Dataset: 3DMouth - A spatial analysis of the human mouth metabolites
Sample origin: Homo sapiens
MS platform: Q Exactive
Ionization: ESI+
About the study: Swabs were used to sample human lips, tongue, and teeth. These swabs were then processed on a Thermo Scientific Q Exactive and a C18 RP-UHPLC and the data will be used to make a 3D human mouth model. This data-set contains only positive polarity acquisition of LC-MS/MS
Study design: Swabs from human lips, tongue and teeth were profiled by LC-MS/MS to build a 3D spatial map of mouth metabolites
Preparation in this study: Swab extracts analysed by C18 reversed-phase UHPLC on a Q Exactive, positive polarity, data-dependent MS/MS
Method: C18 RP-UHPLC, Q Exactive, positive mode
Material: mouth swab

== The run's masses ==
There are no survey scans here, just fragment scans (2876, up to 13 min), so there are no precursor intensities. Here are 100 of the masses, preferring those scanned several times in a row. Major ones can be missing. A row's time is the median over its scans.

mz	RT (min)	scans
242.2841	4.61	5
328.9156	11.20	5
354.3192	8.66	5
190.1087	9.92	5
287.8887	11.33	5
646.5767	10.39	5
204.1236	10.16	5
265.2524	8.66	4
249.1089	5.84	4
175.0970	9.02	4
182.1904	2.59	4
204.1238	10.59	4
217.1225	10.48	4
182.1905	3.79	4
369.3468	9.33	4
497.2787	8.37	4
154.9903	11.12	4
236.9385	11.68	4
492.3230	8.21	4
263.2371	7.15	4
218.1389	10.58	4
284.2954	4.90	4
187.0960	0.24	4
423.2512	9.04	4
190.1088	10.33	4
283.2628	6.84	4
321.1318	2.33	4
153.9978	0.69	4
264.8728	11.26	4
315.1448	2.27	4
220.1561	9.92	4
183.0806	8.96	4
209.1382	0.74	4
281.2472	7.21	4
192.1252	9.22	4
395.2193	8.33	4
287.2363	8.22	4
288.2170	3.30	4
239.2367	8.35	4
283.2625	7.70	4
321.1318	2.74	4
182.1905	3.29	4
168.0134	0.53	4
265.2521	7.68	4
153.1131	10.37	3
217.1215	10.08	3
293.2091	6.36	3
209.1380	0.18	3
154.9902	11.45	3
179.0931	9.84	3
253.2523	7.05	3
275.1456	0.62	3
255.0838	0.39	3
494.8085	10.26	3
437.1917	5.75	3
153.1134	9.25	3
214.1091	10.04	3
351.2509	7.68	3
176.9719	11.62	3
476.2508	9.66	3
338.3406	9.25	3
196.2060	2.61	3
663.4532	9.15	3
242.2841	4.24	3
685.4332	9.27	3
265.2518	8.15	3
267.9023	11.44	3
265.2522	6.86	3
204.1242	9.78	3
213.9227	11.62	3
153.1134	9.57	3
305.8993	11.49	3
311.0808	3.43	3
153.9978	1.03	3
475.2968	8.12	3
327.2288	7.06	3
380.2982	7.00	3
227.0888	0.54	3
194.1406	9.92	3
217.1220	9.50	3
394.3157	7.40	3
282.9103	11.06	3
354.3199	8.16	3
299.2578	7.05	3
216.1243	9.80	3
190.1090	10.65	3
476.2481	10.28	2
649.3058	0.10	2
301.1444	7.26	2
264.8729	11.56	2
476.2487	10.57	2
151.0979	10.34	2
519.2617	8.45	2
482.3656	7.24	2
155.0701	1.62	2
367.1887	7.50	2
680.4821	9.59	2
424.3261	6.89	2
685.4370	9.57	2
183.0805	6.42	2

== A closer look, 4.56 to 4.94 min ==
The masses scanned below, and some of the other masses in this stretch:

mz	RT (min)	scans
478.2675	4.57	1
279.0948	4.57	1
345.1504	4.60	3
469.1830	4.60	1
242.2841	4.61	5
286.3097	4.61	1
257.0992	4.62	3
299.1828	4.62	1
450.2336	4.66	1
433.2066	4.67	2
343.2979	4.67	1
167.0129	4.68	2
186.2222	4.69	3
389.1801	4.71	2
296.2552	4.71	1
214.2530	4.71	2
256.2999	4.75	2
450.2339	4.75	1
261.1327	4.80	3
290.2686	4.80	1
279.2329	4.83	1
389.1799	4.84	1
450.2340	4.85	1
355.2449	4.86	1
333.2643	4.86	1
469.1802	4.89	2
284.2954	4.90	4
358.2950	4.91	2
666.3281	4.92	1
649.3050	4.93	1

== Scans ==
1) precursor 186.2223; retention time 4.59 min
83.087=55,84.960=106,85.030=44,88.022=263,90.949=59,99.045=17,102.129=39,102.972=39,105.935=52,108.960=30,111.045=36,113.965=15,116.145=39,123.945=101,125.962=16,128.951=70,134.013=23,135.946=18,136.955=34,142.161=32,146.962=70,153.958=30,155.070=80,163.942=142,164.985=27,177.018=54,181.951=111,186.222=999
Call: Tentative composition C12H28N+. May be an in-source fragment.

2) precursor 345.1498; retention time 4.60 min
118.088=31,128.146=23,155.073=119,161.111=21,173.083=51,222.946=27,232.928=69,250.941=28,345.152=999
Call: The ion is C14H26NaO8+. Another ion of the same compound would help confirm this.

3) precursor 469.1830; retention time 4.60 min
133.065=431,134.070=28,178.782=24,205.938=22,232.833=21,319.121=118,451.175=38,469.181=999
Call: Tentative composition C24H30NaO8+. This scan alone may not settle the call. Estimated probability 0.82.
Possible structures for C24H30O8 [M+Na]+ (probability): CC=Cc1cc(OC)c(OC(C)C(OC(C)=O)c2cc(OC)c(O)c(OC)c2)c(OC)c1, p=10% | other, p=90%
Annotated peaks: 133.065: C9H9O+ | 319.121: C17H19O6+ | 451.175: C24H28NaO7+ loss of H2O | 469.181: C24H30NaO8+ (precursor)

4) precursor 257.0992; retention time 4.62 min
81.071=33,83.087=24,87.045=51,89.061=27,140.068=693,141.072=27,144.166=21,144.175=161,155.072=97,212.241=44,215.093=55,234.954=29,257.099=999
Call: The ion is C10H18NaO6+. Another ion of the same compound would help confirm this.

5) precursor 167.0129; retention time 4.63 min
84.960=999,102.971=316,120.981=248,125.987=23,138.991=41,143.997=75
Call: Likely inorganic or metal-containing ion. Estimated probability 0.80.

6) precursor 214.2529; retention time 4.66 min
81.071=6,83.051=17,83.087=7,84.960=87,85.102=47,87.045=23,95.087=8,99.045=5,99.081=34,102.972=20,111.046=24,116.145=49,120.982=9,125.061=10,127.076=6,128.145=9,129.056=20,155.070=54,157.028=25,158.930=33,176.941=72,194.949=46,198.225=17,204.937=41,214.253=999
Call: Tentative composition C14H32N+. The call may need more than this one scan.

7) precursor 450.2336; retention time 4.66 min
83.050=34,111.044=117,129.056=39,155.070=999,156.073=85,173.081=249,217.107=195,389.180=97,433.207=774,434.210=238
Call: [M+NH4]+ of C20H32O10, probably 1,4,7,14,17,20-hexaoxacyclohexacosane-8,13,21,26-tetrone, O=C1CCCCC(=O)OCCOCCOC(=O)CCCCC(=O)OCCOCCO1. Estimated probability 0.74. Likely class: Carboxylic acids and derivatives.
Possible structures for C20H32O10 [M+NH4]+ (probability): 1,4,7,14,17,20-hexaoxacyclohexacosane-8,13,21,26-tetrone, O=C1CCCCC(=O)OCCOCCOC(=O)CCCCC(=O)OCCOCCO1, p=74% | other, p=26%
Annotated peaks: 111.044: C6H7O2+ | 155.070: C8H11O3+ | 173.081: C8H13O4+ | 217.107: C10H17O5+ | 389.180: C18H29O9+ loss of C2H7NO | 433.207: C20H33O10+ loss of NH3

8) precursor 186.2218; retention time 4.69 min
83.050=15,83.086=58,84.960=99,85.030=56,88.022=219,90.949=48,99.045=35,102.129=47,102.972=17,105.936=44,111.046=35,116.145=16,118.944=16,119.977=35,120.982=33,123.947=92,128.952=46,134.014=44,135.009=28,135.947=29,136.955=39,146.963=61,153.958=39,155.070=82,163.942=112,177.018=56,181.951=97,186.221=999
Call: Tentative composition C12H28N+. May be an in-source fragment.

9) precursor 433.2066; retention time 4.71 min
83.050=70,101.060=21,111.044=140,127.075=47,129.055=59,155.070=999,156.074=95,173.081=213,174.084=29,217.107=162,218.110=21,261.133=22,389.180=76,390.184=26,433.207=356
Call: [M+H]+ of C20H32O10; best candidate, uncertain: 1,4,7,14,17,20-hexaoxacyclohexacosane-8,13,21,26-tetrone, O=C1CCCCC(=O)OCCOCCOC(=O)CCCCC(=O)OCCOCCO1. Estimated probability 0.67. Likely class: Carboxylic acids and derivatives.
Possible structures for C20H32O10 [M+H]+ (probability): 1,4,7,14,17,20-hexaoxacyclohexacosane-8,13,21,26-tetrone, O=C1CCCCC(=O)OCCOCCOC(=O)CCCCC(=O)OCCOCCO1, p=67% | other, p=33%
Annotated peaks: 83.050: C5H7O+ | 111.044: C6H7O2+ | 127.075: C7H11O2+ | 129.055: C6H9O3+ | 155.070: C8H11O3+ | 173.081: C8H13O4+ | 217.107: C10H17O5+ | 389.180: C18H29O9+ loss of C2H4O | 433.207: C20H33O10+ (precursor)

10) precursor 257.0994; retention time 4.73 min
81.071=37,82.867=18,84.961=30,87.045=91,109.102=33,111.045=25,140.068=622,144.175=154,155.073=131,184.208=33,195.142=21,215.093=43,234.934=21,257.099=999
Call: The ion is C10H18NaO6+. Another ion of the same compound would help confirm this.

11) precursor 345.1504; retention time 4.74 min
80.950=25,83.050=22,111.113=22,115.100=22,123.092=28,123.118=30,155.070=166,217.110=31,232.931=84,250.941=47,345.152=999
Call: [M+Na]+ of C14H26O8; best candidate, uncertain: bis[2-(2-hydroxyethoxy)ethyl] hexanedioate, O=C(CCCCC(=O)OCCOCCO)OCCOCCO. Estimated probability 0.69. Likely class: Fatty Acyls. Another ion of the same compound would help confirm this.
Annotated peaks: 83.050: C5H7O+ | 123.118: C9H15+ | 217.110: C10H17O5+ | 345.152: C14H26NaO8+ (precursor)

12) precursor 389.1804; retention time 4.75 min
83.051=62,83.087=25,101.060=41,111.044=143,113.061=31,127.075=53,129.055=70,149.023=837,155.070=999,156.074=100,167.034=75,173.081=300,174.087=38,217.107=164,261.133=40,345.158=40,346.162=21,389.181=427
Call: [M+H]+ of C18H28O9; best candidate, uncertain: 1,4,7,14,17-pentaoxacyclotricosane-8,13,18,23-tetrone, O=C1CCCCC(=O)OCCOC(=O)CCCCC(=O)OCCOCCO1. Estimated probability 0.65.
Possible structures for C18H28O9 [M+H]+ (probability): 1,4,7,14,17-pentaoxacyclotricosane-8,13,18,23-tetrone, O=C1CCCCC(=O)OCCOC(=O)CCCCC(=O)OCCOCCO1, p=65% | other, p=35%
Annotated peaks: 83.051: C5H7O+ | 101.060: C5H9O2+ | 111.044: C6H7O2+ | 127.075: C7H11O2+ | 129.055: C6H9O3+ | 149.023: C8H5O3+ | 155.070: C8H11O3+ | 167.034: C8H7O4+ | 173.081: C8H13O4+ | 217.107: C10H17O5+ | 389.181: C18H29O9+ (precursor)

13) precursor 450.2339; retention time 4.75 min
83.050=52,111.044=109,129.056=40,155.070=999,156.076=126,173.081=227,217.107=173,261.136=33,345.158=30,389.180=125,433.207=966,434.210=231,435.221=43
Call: [M+NH4]+ of C20H32O10, probably 1,4,7,14,17,20-hexaoxacyclohexacosane-8,13,21,26-tetrone, O=C1CCCCC(=O)OCCOCCOC(=O)CCCCC(=O)OCCOCCO1. Estimated probability 0.74. Likely class: Carboxylic acids and derivatives.
Possible structures for C20H32O10 [M+NH4]+ (probability): 1,4,7,14,17,20-hexaoxacyclohexacosane-8,13,21,26-tetrone, O=C1CCCCC(=O)OCCOCCOC(=O)CCCCC(=O)OCCOCCO1, p=74% | other, p=26%
Annotated peaks: 83.050: C5H7O+ | 111.044: C6H7O2+ | 155.070: C8H11O3+ | 173.081: C8H13O4+ | 217.107: C10H17O5+ | 389.180: C18H29O9+ loss of C2H7NO | 433.207: C20H33O10+ loss of NH3

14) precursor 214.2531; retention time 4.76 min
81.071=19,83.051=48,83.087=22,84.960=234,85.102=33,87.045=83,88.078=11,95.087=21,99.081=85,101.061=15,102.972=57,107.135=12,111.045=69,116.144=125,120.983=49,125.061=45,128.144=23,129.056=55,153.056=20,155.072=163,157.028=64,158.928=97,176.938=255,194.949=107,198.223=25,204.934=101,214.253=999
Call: Tentative composition C14H32N+. The call may need more than this one scan.

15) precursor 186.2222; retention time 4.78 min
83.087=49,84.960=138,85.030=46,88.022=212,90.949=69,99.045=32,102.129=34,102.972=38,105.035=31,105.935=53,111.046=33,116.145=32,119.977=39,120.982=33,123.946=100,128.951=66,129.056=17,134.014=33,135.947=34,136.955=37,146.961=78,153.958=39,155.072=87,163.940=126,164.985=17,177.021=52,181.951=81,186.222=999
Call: Tentative composition C12H28N+. May be an in-source fragment.

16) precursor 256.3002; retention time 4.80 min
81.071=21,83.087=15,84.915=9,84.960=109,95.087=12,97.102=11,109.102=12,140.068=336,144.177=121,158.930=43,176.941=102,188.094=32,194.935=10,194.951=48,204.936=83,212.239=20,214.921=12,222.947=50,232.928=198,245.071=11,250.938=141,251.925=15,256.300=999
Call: The ion is C17H38N+. This scan alone may not settle the call.

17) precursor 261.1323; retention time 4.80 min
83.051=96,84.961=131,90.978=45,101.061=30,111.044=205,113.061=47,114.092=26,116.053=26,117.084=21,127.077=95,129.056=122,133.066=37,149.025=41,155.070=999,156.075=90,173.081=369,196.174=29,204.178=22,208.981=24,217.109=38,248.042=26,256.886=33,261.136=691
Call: Probably not a sample metabolite as such: magnesium adduct ion, MgC12H19N3O2+. Estimated probability 0.65.

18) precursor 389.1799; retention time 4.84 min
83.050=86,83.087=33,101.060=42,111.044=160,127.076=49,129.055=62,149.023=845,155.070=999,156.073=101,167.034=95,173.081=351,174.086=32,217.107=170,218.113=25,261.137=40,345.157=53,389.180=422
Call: [M+H]+ of C18H28O9; best candidate, uncertain: 1,4,7,14,17-pentaoxacyclotricosane-8,13,18,23-tetrone, O=C1CCCCC(=O)OCCOC(=O)CCCCC(=O)OCCOCCO1. Estimated probability 0.65.
Possible structures for C18H28O9 [M+H]+ (probability): 1,4,7,14,17-pentaoxacyclotricosane-8,13,18,23-tetrone, O=C1CCCCC(=O)OCCOC(=O)CCCCC(=O)OCCOCCO1, p=65% | other, p=35%
Annotated peaks: 83.050: C5H7O+ | 101.060: C5H9O2+ | 111.044: C6H7O2+ | 127.076: C7H11O2+ | 129.055: C6H9O3+ | 149.023: C8H5O3+ | 155.070: C8H11O3+ | 167.034: C8H7O4+ | 173.081: C8H13O4+ | 217.107: C10H17O5+ | 345.157: C16H25O8+ loss of C2H4O | 389.180: C18H29O9+ (precursor)

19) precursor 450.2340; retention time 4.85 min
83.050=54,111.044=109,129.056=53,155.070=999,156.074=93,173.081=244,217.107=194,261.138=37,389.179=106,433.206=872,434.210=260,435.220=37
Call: [M+NH4]+ of C20H32O10, probably 1,4,7,14,17,20-hexaoxacyclohexacosane-8,13,21,26-tetrone, O=C1CCCCC(=O)OCCOCCOC(=O)CCCCC(=O)OCCOCCO1. Estimated probability 0.74. Likely class: Carboxylic acids and derivatives.
Possible structures for C20H32O10 [M+NH4]+ (probability): 1,4,7,14,17,20-hexaoxacyclohexacosane-8,13,21,26-tetrone, O=C1CCCCC(=O)OCCOCCOC(=O)CCCCC(=O)OCCOCCO1, p=74% | other, p=26%
Annotated peaks: 83.050: C5H7O+ | 111.044: C6H7O2+ | 129.056: C6H9O3+ | 155.070: C8H11O3+ | 173.081: C8H13O4+ | 217.107: C10H17O5+ | 389.179: C18H29O9+ loss of C2H7NO | 433.206: C20H33O10+ loss of NH3

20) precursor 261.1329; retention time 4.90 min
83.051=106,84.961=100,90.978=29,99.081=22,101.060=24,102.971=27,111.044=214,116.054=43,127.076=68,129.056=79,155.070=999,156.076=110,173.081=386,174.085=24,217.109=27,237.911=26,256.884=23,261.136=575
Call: Probably not a sample metabolite as such: magnesium adduct ion, MgC12H19N3O2+. Estimated probability 0.65.

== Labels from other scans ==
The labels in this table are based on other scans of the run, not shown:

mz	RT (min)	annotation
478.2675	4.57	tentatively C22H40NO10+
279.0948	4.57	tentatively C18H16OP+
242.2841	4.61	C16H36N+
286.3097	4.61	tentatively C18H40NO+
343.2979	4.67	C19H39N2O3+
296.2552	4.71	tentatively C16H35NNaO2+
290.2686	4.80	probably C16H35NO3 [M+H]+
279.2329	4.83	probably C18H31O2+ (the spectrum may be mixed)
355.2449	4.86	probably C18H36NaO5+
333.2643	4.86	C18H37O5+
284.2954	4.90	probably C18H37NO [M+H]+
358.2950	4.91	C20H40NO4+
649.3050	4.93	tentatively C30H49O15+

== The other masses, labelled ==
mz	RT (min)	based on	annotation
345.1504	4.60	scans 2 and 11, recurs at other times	tentatively bis[2-(2-hydroxyethoxy)ethyl] hexanedioate, C14H26O8 [M+Na]+, usually a lab contaminant (perhaps background, or a peak's tail)
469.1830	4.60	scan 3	tentatively C24H30NaO8+
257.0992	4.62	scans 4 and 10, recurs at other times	probably C10H18NaO6+ (perhaps background, or a peak's tail)
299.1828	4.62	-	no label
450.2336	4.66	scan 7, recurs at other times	likely 1,4,7,14,17,20-hexaoxacyclohexacosane-8,13,21,26-tetrone, C20H32O10 [M+NH4]+, usually a lab contaminant (perhaps background, or a peak's tail)
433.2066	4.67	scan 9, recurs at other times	tentatively 1,4,7,14,17,20-hexaoxacyclohexacosane-8,13,21,26-tetrone, C20H32O10 [M+H]+, usually a lab contaminant (perhaps background, or a peak's tail)
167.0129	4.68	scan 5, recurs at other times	probably an inorganic or metal-containing ion (perhaps background, or a peak's tail)
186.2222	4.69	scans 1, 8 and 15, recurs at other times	tentatively C12H28N+ (perhaps background, or a peak's tail)
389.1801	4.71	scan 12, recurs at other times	tentatively 1,4,7,14,17-pentaoxacyclotricosane-8,13,18,23-tetrone, C18H28O9 [M+H]+, usually a lab contaminant (perhaps background, or a peak's tail)
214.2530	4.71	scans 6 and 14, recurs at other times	tentatively C14H32N+ (perhaps background, or a peak's tail)
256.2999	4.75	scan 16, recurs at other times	probably C17H38N+ (perhaps background, or a peak's tail)
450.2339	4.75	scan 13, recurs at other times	likely 1,4,7,14,17,20-hexaoxacyclohexacosane-8,13,21,26-tetrone, C20H32O10 [M+NH4]+, usually a lab contaminant (perhaps background, or a peak's tail)
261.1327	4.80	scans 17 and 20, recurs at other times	probably a magnesium adduct ion (perhaps background, or a peak's tail)
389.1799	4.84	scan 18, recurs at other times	tentatively 1,4,7,14,17-pentaoxacyclotricosane-8,13,18,23-tetrone, C18H28O9 [M+H]+, usually a lab contaminant (perhaps background, or a peak's tail)
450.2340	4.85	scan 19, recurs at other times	likely 1,4,7,14,17,20-hexaoxacyclohexacosane-8,13,21,26-tetrone, C20H32O10 [M+NH4]+, usually a lab contaminant (perhaps background, or a peak's tail)
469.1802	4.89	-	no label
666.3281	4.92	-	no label